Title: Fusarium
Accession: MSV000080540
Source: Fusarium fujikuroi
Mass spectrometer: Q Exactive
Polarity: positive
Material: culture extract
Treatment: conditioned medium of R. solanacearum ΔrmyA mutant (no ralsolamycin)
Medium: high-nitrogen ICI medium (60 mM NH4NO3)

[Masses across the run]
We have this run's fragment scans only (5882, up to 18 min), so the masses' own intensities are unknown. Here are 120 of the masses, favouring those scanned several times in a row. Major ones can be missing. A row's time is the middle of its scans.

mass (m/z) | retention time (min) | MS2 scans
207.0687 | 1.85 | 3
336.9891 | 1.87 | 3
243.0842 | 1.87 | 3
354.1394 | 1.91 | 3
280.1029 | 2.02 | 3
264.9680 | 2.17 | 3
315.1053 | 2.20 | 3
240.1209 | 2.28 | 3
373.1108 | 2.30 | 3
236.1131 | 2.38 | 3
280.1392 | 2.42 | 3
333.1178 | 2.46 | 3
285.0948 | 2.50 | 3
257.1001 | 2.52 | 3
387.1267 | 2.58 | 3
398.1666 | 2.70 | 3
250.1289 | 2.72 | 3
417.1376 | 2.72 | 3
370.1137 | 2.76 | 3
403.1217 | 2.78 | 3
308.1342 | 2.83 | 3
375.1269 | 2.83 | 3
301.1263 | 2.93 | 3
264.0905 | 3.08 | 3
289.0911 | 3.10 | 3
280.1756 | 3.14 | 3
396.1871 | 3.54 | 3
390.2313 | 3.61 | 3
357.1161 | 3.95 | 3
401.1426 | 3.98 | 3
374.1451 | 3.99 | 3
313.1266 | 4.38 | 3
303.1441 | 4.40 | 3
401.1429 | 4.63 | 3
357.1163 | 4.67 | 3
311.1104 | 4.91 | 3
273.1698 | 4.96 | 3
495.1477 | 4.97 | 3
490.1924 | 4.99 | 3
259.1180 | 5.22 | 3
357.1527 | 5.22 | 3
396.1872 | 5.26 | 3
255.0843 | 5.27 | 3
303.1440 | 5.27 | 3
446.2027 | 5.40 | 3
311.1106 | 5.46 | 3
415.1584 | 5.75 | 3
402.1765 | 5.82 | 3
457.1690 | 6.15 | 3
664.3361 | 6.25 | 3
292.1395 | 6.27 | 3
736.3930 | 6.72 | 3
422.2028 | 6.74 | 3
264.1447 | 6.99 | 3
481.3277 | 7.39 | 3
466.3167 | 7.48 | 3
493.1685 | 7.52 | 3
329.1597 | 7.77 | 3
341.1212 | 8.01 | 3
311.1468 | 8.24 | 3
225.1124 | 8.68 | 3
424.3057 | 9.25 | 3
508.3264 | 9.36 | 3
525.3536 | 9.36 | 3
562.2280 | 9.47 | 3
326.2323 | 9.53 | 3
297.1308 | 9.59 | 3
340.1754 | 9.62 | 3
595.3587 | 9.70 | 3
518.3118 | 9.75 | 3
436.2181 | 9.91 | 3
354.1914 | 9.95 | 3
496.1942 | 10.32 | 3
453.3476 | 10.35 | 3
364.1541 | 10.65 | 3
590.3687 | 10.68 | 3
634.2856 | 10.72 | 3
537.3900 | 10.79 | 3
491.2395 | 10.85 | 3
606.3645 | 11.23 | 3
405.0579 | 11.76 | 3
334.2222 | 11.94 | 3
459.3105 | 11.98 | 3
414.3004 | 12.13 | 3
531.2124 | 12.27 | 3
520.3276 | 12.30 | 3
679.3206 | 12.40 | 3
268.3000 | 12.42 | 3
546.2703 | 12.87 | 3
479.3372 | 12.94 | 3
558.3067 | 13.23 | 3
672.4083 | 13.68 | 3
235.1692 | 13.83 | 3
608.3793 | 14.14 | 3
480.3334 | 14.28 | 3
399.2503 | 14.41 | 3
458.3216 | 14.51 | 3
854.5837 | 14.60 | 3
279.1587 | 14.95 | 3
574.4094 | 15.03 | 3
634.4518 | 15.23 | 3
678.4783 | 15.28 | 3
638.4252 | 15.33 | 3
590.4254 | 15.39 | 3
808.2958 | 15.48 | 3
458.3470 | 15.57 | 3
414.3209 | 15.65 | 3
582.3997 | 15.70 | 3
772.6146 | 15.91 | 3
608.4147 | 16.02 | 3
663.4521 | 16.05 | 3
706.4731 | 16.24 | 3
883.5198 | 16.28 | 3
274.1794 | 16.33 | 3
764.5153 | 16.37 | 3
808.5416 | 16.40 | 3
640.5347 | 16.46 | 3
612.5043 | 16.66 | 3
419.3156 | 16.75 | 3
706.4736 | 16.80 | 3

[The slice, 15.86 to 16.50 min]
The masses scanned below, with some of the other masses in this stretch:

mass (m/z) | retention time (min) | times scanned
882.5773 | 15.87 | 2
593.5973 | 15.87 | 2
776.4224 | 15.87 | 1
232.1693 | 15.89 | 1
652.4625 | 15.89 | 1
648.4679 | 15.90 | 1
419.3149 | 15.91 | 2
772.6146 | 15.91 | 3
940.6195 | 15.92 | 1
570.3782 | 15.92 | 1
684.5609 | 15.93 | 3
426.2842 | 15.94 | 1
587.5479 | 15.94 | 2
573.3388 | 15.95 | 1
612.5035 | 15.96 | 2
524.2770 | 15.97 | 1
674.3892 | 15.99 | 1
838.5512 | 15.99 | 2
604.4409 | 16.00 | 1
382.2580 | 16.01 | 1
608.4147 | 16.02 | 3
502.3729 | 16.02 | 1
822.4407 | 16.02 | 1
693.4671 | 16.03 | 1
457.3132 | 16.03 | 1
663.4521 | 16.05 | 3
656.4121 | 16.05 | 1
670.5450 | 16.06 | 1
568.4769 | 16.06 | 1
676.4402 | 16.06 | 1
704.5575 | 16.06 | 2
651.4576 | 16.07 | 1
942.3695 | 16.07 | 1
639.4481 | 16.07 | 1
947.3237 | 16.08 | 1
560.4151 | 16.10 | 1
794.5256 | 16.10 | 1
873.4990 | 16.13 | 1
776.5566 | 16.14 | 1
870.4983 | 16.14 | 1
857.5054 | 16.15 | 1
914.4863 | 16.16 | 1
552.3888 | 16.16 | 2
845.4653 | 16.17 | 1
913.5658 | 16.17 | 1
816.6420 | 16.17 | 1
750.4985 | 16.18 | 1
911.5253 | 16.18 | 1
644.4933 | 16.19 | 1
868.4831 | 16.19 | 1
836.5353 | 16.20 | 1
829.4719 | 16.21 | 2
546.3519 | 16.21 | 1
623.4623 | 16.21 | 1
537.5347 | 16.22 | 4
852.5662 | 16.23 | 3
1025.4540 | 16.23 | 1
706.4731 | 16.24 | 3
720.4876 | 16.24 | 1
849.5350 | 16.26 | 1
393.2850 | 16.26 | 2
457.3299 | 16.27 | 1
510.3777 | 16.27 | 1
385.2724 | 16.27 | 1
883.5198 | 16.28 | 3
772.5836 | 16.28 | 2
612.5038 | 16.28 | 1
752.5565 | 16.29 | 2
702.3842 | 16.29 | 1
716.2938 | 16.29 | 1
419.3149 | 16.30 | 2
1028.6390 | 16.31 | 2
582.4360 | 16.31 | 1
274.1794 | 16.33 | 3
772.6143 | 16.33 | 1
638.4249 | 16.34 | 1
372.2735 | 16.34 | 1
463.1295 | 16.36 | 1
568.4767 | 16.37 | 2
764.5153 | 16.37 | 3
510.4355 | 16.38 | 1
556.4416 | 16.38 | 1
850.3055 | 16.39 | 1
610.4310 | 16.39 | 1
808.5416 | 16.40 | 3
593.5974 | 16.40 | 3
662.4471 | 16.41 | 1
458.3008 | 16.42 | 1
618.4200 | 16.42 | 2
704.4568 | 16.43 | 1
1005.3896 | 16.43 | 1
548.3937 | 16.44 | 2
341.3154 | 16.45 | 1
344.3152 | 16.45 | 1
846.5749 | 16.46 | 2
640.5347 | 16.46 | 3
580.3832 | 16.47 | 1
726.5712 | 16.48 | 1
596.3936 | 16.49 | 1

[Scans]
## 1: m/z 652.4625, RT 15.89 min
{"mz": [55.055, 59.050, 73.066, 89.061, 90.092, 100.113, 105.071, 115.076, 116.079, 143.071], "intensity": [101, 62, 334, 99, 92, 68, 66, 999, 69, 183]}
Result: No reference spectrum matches. Tentative formulas, best first: C33H66NO11+ 0.20. Low-mass fragments fit 105.071 C8H9+, 100.113 C6H14N+, 90.092 C4H12NO+, 89.061 C4H9O2+, 73.066 C4H9O+, 59.050 C3H7O+, 55.055 C4H7+.

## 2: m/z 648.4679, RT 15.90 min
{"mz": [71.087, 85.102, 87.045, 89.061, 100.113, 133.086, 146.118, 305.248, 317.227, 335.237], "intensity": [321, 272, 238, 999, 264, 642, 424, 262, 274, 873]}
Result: Ion formula probably C34H66NO10+. Estimated probability 0.85.
Peaks:
  335.237 = C24H31O+
  317.227 = C24H29+
  305.248 = C20H33O2+
  87.045 = C4H7O2+
  85.102 = C6H13+
  71.087 = C5H11+

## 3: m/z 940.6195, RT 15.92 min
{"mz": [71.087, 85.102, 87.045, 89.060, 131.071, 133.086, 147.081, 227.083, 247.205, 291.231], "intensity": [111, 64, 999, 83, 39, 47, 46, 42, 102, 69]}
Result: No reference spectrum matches. No formula scored well. Low-mass fragments fit 89.060 C4H9O2+, 87.045 C4H7O2+, 85.102 C6H13+, 71.087 C5H11+.

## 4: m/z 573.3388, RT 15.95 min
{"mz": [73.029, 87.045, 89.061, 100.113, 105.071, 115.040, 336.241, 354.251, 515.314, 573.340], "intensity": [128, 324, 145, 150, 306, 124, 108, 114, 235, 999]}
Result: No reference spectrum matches. Tentative formulas, best first: C28H49N2O10+ 0.11. Low-mass fragments fit 115.040 C5H7O3+, 105.071 C8H9+, 100.113 C6H14N+, 89.061 C4H9O2+, 87.045 C4H7O2+, 73.029 C3H5O2+.

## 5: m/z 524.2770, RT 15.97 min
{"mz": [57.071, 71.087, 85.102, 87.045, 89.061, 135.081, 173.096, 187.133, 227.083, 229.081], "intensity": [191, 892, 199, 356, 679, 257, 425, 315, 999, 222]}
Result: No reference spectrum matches. No formula scored well. Low-mass fragments fit 89.061 C4H9O2+, 87.045 C4H7O2+, 85.102 C6H13+, 71.087 C5H11+, 57.071 C4H9+.

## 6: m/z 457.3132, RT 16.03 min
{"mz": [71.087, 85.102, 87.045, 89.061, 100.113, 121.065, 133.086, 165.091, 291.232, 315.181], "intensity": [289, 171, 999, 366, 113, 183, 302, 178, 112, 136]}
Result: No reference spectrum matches. No formula scored well. Low-mass fragments fit 100.113 C6H14N+, 89.061 C4H9O2+, 87.045 C4H7O2+, 85.102 C6H13+, 71.087 C5H11+.

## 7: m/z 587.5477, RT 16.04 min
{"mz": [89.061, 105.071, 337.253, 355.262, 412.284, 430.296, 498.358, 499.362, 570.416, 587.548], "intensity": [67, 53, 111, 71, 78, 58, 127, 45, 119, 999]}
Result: Ion formula probably C36H72N2NaO2+. This ion alone may not settle the call.

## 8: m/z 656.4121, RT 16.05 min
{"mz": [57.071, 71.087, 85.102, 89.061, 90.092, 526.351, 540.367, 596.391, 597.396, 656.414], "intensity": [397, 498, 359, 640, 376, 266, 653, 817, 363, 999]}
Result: C36H59NNaO8+; most likely C36H59NO8 as [M+Na]+. No structure assigned. This ion alone may not settle the call. Estimated probability 0.77.
Peaks:
  656.414 = C36H59NNaO8+ (precursor)
  596.391 = C34H55NNaO6+ loss of C2H4O2
  540.367 = C31H51NNaO5+
  526.351 = C30H49NNaO5+
  90.092 = C4H12NO+
  85.102 = C6H13+
  71.087 = C5H11+
  57.071 = C4H9+

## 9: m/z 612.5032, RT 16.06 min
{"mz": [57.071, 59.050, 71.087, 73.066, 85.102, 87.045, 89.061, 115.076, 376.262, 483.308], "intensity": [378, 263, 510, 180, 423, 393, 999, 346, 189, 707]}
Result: [M+NH4]+ of C32H66O9; a weak lead is CCCCCCCCCCCCCCCCOCCOCCOCCOCCOCCOCCOCCOCCO or something close to it. Estimated probability 0.51. Likely class: Organooxygen compounds.
Possible structures for C32H66O9 [M+NH4]+ (probability):
  CCCCCCCCCCCCCCCCOCCOCCOCCOCCOCCOCCOCCOCCO (0.24)
  CCCCCCCCCCCCCCOCC(C)OCC(C)OCCOCCOCCOCCOCCOCCO (0.08)
  CCCCCCCCCCCCCCCOCC(C)OCCOCCOCCOCCOCCOCCOCCO (0.03)
  none of these (0.65)
Peaks:
  115.076 = C6H11O2+
  87.045 = C4H7O2+
  85.102 = C6H13+
  73.066 = C4H9O+
  71.087 = C5H11+
  59.050 = C3H7O+
  57.071 = C4H9+

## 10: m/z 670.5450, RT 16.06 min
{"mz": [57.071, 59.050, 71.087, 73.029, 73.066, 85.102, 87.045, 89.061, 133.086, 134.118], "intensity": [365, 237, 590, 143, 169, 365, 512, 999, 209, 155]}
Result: C35H76NO10+; most likely C35H72O10 as [M+NH4]+. No structure assigned. Estimated probability 0.94. Likely class: Organooxygen compounds.
Possible structures for C35H72O10 [M+NH4]+ (probability):
  CCCCCCCCCCCCOCC(C)OCC(C)OCC(C)OCC(C)OCC(C)OCCOCCOCCOCCO (0.07)
  CCCCCCCCCCCCOCCOCCOCCOCCOCCOCCOCCOCCOCCOCCCCC (0.07)
  CCCCCCCCCCCCOCCOCCOCCOCCOC(C)COC(C)COC(C)COC(C)COC(C)CO (0.05)
  CCCCCCCCCCCCOCCOCCOCCOCCOCCOCCOCCOCCOCCOCC(C)CC (0.05)
  none of these (0.76)
Peaks:
  87.045 = C4H7O2+
  85.102 = C6H13+
  73.066 = C4H9O+
  73.029 = C3H5O2+
  71.087 = C5H11+
  59.050 = C3H7O+
  57.071 = C4H9+

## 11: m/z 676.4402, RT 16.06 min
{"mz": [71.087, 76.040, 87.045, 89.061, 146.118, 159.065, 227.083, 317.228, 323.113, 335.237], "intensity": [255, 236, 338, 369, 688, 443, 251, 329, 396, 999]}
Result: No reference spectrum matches. Tentative formulas, best first: C38H62NO9+ 0.20; C36H63NNaO9+ 0.13. Low-mass fragments fit 89.061 C4H9O2+, 87.045 C4H7O2+, 76.040 C2H6NO2+, 71.087 C5H11+.

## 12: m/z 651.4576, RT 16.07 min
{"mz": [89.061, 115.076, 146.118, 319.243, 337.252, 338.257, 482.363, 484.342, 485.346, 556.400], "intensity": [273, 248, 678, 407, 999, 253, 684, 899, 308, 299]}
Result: Elutes with scan 8, and the two masses fit one molecule, C36H59NO8, as [M+Na]+ there and [M+NH4]+ here. The ion is then C36H63N2O8+.
Peaks:
  556.400 = C34H54NO5+
  484.342 = C27H48O7+•
  482.363 = C28H50O6+•
  337.252 = C24H33O+
  319.243 = C24H31+
  146.118 = C7H16NO2+
  115.076 = C6H11O2+

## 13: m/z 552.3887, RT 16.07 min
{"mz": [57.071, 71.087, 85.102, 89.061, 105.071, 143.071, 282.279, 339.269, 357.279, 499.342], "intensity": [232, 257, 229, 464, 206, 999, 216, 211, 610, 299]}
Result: Ion formula probably C31H54NO7+. Estimated probability 0.82.
Peaks:
  499.342 = C31H47O5+ loss of 2 H2O + NH3
  357.279 = C24H37O2+
  282.279 = C18H36NO+
  105.071 = C8H9+
  85.102 = C6H13+
  71.087 = C5H11+
  57.071 = C4H9+

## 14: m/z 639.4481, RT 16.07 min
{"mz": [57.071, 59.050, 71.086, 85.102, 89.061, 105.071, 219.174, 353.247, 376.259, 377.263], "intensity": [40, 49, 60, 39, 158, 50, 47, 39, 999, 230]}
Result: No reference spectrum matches. No formula scored well. Low-mass fragments fit 89.061 C4H9O2+, 71.086 C5H11+.

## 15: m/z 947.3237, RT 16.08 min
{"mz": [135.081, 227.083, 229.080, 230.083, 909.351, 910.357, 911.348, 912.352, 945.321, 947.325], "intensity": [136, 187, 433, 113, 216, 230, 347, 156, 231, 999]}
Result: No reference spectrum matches. No formula scored well. Precursor loses HCl to 911.348.

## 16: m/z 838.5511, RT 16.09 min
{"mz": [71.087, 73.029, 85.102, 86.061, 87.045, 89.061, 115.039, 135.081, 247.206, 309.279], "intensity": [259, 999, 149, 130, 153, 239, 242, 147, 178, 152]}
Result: C42H80NO15+; most likely C42H76O15 as [M+NH4]+. No structure assigned. Estimated probability 0.80.
Possible structures for C42H76O15 [M+NH4]+ (probability):
  CCCCCCCCCc1ccc(OCCOCCOCCOCCOCCOCCOCCOCCOCCOCCOCCOCCOCCC(=O)O)cc1 (0.20)
  CCCCCCCCCc1ccc(OCCOCCOCCOCCOCCOCCOCCOCCOCCOCCOCCOCCOCCOC=O)cc1 (in silico) (0.13)
  CCCCCCCCCc1ccc(OCCOCCOCCOCCOCCOCCOCCOCCOCCOCCOCCOCCOCC(=O)OC)cc1 (0.05)
  none of these (0.62)
Peaks:
  309.279 = C20H37O2+
  247.206 = C17H27O+
  135.081 = C9H11O+
  115.039 = C5H7O3+
  89.061 = C4H9O2+
  87.045 = C4H7O2+
  85.102 = C6H13+
  73.029 = C3H5O2+
  71.087 = C5H11+

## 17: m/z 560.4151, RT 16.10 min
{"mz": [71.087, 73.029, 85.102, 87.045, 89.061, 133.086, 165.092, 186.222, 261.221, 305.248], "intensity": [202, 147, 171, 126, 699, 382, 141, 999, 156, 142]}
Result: Ion formula probably C30H58NO8+. Estimated probability 0.87.
Peaks:
  305.248 = C20H33O2+
  261.221 = C18H29O+
  186.222 = C12H28N+
  165.092 = C10H13O2+
  87.045 = C4H7O2+
  85.102 = C6H13+
  73.029 = C3H5O2+
  71.087 = C5H11+

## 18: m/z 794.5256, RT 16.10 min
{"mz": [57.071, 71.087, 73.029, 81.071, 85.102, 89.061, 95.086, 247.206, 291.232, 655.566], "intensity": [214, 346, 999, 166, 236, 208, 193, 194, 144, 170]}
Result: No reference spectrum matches. No formula scored well. Low-mass fragments fit 95.086 C7H11+, 89.061 C4H9O2+, 85.102 C6H13+, 81.071 C6H9+, 73.029 C3H5O2+, 71.087 C5H11+, 57.071 C4H9+.

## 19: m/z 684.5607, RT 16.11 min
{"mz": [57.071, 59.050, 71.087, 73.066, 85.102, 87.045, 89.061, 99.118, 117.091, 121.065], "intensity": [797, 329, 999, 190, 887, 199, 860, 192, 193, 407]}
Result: C36H78NO10+; most likely C36H74O10 as [M+NH4]+. No structure assigned. Estimated probability 0.98. Likely class: Organooxygen compounds.
Possible structures for C36H74O10 [M+NH4]+ (probability):
  CCCCCCCCCCCCOCC(C)OCC(C)OCC(C)OCC(C)OCC(C)OCC(C)OCCOCCOCCO (0.23)
  CCCCCCCCCCCCCCCCCCOCCOCCOCCOCCOCCOCCOCCOCCOCCO (0.06)
  CCCCCCCCCCCCCCOCC(C)OCC(C)OCC(C)OCC(C)OCCOCCOCCOCCOCCO (0.04)
  none of these (0.67)
Peaks:
  121.065 = C8H9O+
  117.091 = C6H13O2+
  99.118 = C7H15+
  87.045 = C4H7O2+
  85.102 = C6H13+
  73.066 = C4H9O+
  71.087 = C5H11+
  59.050 = C3H7O+
  57.071 = C4H9+

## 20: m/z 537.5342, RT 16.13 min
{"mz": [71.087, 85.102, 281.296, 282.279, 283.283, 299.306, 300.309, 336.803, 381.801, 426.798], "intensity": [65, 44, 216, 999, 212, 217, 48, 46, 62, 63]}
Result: [M+H]+ of C34H68N2O2; a weak lead is N-[2-(hexadecanoylamino)ethyl]hexadecanamide, CCCCCCCCCCCCCCCC(=O)NCCNC(=O)CCCCCCCCCCCCCCC or something close to it. Estimated probability 0.64. Likely class: Fatty Acyls.
Peaks:
  299.306 = C18H39N2O+
  282.279 = C18H36NO+
  281.296 = C18H37N2+
  85.102 = C6H13+
  71.087 = C5H11+

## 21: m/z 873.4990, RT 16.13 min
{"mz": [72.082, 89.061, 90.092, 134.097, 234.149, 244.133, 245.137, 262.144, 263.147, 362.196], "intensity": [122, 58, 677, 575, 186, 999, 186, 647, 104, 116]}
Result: Ion formula probably C43H78KO15+. This ion alone may not settle the call. Much of the strong signal is not assigned to this ion.

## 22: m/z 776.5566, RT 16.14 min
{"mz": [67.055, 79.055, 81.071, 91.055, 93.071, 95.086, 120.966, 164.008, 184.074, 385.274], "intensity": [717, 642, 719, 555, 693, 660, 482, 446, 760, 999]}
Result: Ion formula probably C45H79NO7P+. Estimated probability 0.82.
Peaks:
  184.074 = C5H15NO4P+
  95.086 = C7H11+
  93.071 = C7H9+
  91.055 = C7H7+
  81.071 = C6H9+
  79.055 = C6H7+
  67.055 = C5H7+

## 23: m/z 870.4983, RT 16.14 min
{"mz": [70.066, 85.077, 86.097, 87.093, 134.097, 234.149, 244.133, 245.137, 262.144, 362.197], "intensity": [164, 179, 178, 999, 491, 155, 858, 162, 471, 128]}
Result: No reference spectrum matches. No formula scored well. Low-mass fragments fit 134.097 C9H12N+, 87.093 C4H11N2+, 86.097 C5H12N+, 85.077 C4H9N2+, 70.066 C4H8N+.

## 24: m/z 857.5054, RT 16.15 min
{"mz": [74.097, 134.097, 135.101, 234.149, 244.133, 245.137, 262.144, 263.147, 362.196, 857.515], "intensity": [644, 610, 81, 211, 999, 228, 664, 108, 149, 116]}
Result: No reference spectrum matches. No formula scored well. Low-mass fragments fit 134.097 C9H12N+, 74.097 C4H12N+.

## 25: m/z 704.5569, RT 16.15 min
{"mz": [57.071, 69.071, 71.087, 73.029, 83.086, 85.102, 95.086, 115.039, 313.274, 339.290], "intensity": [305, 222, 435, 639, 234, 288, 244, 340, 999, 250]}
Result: Likely the lipid PE O-34:1 (C39H78NO7P, [M+H]+). Estimated probability 0.89.
Peaks:
  339.290 = C21H39O3+
  313.274 = C19H37O3+
  115.039 = C5H7O3+
  95.086 = C7H11+
  85.102 = C6H13+
  83.086 = C6H11+
  73.029 = C3H5O2+
  71.087 = C5H11+
  69.071 = C5H9+
  57.071 = C4H9+

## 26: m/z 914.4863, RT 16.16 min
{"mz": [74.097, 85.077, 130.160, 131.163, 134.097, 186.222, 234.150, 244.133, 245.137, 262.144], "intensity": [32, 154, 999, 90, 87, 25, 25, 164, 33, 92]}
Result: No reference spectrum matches. No formula scored well. Low-mass fragments fit 134.097 C9H12N+, 130.160 C8H20N+, 85.077 C4H9N2+.

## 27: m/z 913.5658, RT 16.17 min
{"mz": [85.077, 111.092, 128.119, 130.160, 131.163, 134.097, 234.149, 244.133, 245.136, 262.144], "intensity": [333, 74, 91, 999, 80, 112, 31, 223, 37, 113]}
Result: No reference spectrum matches. No formula scored well. Low-mass fragments fit 134.097 C9H12N+, 130.160 C8H20N+, 111.092 C6H11N2+, 85.077 C4H9N2+.

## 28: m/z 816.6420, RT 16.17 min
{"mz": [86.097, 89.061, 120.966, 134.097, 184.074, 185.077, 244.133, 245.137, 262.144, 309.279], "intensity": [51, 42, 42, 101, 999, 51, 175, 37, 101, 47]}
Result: Likely the lipid PC 38:1 (C46H90NO8P, [M+H]+). Estimated probability 0.75.
Peaks:
  309.279 = C20H37O2+
  262.144 = C15H20NO3+
  184.074 = C5H15NO4P+
  134.097 = C9H12N+
  86.097 = C5H12N+

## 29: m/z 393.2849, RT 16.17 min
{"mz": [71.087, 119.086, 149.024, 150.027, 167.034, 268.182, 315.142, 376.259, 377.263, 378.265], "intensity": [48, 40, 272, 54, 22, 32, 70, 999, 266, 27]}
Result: Ion formula probably C21H37N4O3+. Estimated probability 0.64.
Possible structures for C21H33N3O3 [M+NH4]+ (probability):
  CC(C)(C)C(=O)Nc1cc(NC(=O)C(C)(C)C)cc(NC(=O)C(C)(C)C)c1 (0.25)
  none of these (0.75)
Peaks:
  376.259 = C21H34N3O3+ loss of NH3
  149.024 = C8H5O3+
  71.087 = C5H11+

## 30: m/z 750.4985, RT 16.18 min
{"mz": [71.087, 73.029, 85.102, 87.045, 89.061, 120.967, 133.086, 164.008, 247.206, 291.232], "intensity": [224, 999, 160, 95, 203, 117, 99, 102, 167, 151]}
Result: C38H72NO13+; most likely C38H68O13 as [M+NH4]+. No structure assigned. Estimated probability 0.80. Likely class: Phenol ethers.
Possible structures for C38H68O13 [M+NH4]+ (probability):
  CCCCCCCCCc1ccc(OCCOCCOCCOCCOCCOCCOCCOCCOCCOCCOCCC(=O)O)cc1 (0.13)
  CCCCCCCCCc1ccc(OCCOCCOCCOCCOCCOCCOCCOCCOCCOCCOCC(=O)OC)cc1 (0.10)
  CCCCCCCCCc1ccc(OCCOCCOCCOCCOCCOCCOCCOCCOCCOCCOCCOC=O)cc1 (in silico) (0.10)
  none of these (0.67)
Peaks:
  291.232 = C19H31O2+
  247.206 = C17H27O+
  133.086 = C6H13O3+
  89.061 = C4H9O2+
  87.045 = C4H7O2+
  85.102 = C6H13+
  73.029 = C3H5O2+
  71.087 = C5H11+

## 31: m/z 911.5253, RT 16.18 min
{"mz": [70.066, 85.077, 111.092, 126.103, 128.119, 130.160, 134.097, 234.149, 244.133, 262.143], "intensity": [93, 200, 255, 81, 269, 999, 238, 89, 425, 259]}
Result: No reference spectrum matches. No formula scored well. Low-mass fragments fit 134.097 C9H12N+, 130.160 C8H20N+, 111.092 C6H11N2+, 85.077 C4H9N2+, 70.066 C4H8N+.

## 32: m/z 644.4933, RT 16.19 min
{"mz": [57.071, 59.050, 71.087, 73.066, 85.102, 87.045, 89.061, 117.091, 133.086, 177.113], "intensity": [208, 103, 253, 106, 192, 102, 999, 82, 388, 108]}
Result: [M+NH4]+ of C32H66O11; a weak lead is CCCCCCCCCCCCOCCOCCOCCOCCOCCOCCOCCOCCOCCOCCO or something close to it. Estimated probability 0.53. Likely class: Organooxygen compounds.
Peaks:
  177.113 = C8H17O4+
  133.086 = C6H13O3+
  117.091 = C6H13O2+
  89.061 = C4H9O2+
  87.045 = C4H7O2+
  85.102 = C6H13+
  73.066 = C4H9O+
  71.087 = C5H11+
  59.050 = C3H7O+
  57.071 = C4H9+

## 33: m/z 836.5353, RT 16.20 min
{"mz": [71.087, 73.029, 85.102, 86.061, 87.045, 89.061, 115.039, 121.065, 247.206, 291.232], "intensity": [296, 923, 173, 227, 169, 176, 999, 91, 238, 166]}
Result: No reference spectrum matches. No formula scored well. Low-mass fragments fit 115.039 C5H7O3+, 89.061 C4H9O2+, 87.045 C4H7O2+, 86.061 C4H8NO+, 85.102 C6H13+, 73.029 C3H5O2+, 71.087 C5H11+.

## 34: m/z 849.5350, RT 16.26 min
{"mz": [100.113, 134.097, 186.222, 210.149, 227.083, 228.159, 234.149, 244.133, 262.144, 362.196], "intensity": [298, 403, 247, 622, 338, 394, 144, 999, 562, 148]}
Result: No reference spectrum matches. No formula scored well. Low-mass fragments fit 134.097 C9H12N+, 100.113 C6H14N+.

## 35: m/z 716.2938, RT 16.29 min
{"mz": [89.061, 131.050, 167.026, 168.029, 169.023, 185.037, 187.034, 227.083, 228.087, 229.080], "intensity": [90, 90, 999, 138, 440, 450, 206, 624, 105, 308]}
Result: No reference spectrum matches. No formula scored well. Low-mass fragments fit 89.061 C4H9O2+.

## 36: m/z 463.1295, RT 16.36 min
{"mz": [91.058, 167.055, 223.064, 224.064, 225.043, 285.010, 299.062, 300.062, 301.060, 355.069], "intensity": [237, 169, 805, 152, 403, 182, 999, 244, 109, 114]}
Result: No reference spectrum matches. No formula scored well.

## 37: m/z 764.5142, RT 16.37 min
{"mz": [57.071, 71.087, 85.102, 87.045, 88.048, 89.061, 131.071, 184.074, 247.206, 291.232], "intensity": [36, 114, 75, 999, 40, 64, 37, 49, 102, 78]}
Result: [M+NH4]+ of C39H70O13; best candidate, uncertain: CCCCCCCCCc1ccc(OCCOCCOCCOCCOCCOCCOCCOCCOCCOCCOCCOC(C)=O)cc1. Estimated probability 0.66. Likely class: Phenol ethers.
Possible structures for C39H70O13 [M+NH4]+ (probability):
  CCCCCCCCCc1ccc(OCCOCCOCCOCCOCCOCCOCCOCCOCCOCCOCCOC(C)=O)cc1 (0.66)
  none of these (0.34)
Peaks:
  291.232 = C19H31O2+
  247.206 = C17H27O+
  89.061 = C4H9O2+
  87.045 = C4H7O2+
  85.102 = C6H13+
  71.087 = C5H11+

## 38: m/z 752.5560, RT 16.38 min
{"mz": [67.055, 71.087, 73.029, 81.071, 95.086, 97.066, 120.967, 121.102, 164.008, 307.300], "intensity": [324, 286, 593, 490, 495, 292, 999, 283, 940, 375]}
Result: Ion formula probably C41H80NNaO7P+. Estimated probability 0.85. Likely class: Glycerophospholipids. This scan alone may not settle the call.
Peaks:
  164.008 = C2H8NNaO4P+
  121.102 = C9H13+
  97.066 = C6H9O+
  95.086 = C7H11+
  81.071 = C6H9+
  73.029 = C3H5O2+
  71.087 = C5H11+
  67.055 = C5H7+

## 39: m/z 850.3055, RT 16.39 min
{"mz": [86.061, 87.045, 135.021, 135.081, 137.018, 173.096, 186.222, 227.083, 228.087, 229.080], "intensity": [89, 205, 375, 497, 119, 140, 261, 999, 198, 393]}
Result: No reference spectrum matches. No formula scored well. Low-mass fragments fit 87.045 C4H7O2+, 86.061 C4H8NO+.

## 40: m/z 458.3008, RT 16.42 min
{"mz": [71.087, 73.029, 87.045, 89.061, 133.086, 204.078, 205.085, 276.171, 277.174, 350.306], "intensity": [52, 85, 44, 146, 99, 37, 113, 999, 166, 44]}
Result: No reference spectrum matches. Tentative formulas, best first: C26H40N3O4+ 0.23. Low-mass fragments fit 89.061 C4H9O2+, 73.029 C3H5O2+, 71.087 C5H11+.

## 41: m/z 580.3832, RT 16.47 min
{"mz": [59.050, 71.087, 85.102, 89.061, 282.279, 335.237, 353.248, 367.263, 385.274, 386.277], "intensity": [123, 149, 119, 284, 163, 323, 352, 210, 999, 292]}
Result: Ion formula probably C32H54NO8+. Estimated probability 0.84.
Peaks:
  385.274 = C25H37O3+
  282.279 = C18H36NO+
  85.102 = C6H13+
  71.087 = C5H11+
  59.050 = C3H7O+

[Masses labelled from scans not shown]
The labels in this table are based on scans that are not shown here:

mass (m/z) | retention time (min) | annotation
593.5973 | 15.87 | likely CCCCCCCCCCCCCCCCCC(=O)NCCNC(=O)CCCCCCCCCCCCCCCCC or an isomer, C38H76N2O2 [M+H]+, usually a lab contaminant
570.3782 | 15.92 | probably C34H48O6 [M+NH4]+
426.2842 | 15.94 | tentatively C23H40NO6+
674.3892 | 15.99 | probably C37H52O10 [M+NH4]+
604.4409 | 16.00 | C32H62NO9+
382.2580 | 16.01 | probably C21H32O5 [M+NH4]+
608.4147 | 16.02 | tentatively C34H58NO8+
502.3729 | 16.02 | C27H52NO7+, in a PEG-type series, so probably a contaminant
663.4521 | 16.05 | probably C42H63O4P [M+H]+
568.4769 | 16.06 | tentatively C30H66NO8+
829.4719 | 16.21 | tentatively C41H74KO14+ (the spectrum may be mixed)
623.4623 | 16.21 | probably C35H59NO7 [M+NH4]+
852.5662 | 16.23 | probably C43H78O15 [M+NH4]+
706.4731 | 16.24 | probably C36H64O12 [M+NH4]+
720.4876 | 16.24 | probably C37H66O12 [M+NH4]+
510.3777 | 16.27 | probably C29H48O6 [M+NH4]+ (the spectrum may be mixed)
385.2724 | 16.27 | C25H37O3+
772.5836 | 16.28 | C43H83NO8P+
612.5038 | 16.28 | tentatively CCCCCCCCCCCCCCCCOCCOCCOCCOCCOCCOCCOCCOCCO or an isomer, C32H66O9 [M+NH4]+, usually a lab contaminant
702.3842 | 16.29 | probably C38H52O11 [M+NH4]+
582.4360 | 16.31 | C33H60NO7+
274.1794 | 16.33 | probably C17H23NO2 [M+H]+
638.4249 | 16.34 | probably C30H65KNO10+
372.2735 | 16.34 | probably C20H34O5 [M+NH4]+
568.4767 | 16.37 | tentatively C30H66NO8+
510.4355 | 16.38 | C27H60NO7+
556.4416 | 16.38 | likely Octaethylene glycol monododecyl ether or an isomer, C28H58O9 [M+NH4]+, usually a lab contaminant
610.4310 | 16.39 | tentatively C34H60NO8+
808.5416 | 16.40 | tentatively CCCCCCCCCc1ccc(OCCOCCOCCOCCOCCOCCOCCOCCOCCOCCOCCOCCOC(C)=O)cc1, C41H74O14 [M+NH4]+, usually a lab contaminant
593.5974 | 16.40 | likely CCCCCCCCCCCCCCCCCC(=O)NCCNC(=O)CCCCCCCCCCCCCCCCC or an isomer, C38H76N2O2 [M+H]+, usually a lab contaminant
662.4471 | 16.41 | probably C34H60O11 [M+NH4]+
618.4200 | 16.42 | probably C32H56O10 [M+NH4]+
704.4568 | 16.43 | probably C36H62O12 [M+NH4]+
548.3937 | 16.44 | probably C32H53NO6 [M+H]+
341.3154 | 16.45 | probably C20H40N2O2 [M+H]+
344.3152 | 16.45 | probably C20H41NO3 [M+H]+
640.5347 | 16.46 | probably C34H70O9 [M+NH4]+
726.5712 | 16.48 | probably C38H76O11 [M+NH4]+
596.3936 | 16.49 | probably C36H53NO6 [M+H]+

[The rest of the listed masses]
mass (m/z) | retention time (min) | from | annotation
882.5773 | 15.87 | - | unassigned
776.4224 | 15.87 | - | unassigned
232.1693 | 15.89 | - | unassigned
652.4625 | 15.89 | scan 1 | unassigned
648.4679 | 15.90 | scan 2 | tentatively C34H66NO10+
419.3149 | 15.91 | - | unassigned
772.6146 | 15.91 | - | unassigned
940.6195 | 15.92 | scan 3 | unassigned
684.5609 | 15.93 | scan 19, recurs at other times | probably C36H74O10 [M+NH4]+ (perhaps background, or a peak's tail)
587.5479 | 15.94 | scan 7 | tentatively C36H72N2NaO2+
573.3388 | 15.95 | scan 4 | unassigned
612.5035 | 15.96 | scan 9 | tentatively CCCCCCCCCCCCCCCCOCCOCCOCCOCCOCCOCCOCCOCCO or an isomer, C32H66O9 [M+NH4]+, usually a lab contaminant
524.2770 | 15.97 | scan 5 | unassigned
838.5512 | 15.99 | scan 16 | probably C42H76O15 [M+NH4]+
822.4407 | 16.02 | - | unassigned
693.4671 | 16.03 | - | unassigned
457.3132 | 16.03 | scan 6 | unassigned
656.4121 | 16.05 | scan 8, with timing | probably [M+Na]+ of the molecule that gives 651.4576 (C36H59NO8)
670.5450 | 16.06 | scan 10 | probably C35H72O10 [M+NH4]+
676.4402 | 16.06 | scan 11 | unassigned
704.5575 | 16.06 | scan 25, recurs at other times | likely PE O-34:1, C39H78NO7P [M+H]+ (perhaps background, or a peak's tail)
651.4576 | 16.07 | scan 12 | probably C36H59NO8 [M+NH4]+
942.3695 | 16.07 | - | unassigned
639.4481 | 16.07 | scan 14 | unassigned
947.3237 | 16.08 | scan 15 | unassigned
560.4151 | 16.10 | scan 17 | tentatively C30H58NO8+
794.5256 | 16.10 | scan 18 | unassigned
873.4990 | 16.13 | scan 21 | tentatively C43H78KO15+ (the spectrum may be mixed)
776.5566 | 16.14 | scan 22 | tentatively C45H79NO7P+
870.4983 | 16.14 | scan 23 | unassigned
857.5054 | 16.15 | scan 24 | unassigned
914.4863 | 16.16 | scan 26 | unassigned
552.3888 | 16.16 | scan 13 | tentatively C31H54NO7+
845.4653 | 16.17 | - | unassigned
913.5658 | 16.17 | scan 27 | unassigned
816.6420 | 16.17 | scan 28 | likely PC 38:1, C46H90NO8P [M+H]+
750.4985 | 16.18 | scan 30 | probably C38H68O13 [M+NH4]+
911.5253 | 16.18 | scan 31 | unassigned
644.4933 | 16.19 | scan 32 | tentatively CCCCCCCCCCCCOCCOCCOCCOCCOCCOCCOCCOCCOCCOCCO or an isomer, C32H66O11 [M+NH4]+, usually a lab contaminant
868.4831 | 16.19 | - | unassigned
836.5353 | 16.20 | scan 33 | unassigned
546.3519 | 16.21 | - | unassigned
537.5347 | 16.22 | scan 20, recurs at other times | tentatively N-[2-(hexadecanoylamino)ethyl]hexadecanamide or an isomer, C34H68N2O2 [M+H]+, usually a lab contaminant (perhaps background, or a peak's tail)
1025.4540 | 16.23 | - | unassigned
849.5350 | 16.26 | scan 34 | unassigned
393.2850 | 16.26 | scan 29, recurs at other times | tentatively C21H37N4O3+ (perhaps background, or a peak's tail)
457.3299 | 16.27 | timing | probably [M+H-2H2O]+ of the molecule that gives 510.3777 (C29H48O6)
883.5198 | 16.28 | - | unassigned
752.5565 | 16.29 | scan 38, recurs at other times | tentatively C41H80NNaO7P+ (perhaps background, or a peak's tail)
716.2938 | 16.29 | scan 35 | unassigned
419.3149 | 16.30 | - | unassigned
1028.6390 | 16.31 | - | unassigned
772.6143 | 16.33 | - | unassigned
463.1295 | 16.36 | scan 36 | unassigned
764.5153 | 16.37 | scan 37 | tentatively CCCCCCCCCc1ccc(OCCOCCOCCOCCOCCOCCOCCOCCOCCOCCOCCOC(C)=O)cc1, C39H70O13 [M+NH4]+, usually a lab contaminant
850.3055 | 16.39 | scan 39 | unassigned
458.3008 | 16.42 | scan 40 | unassigned
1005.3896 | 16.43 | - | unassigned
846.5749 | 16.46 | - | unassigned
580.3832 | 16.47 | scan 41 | tentatively C32H54NO8+

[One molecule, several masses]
- At 16.07 min, 2 masses probably come from one molecule, C36H59NO8: 651.4576 [M+NH4]+ and 656.4121 [M+Na]+.
- At 16.27 min, 2 masses probably come from one molecule, C29H48O6: 510.3777 [M+NH4]+ and 457.3299 [M+H-2H2O]+.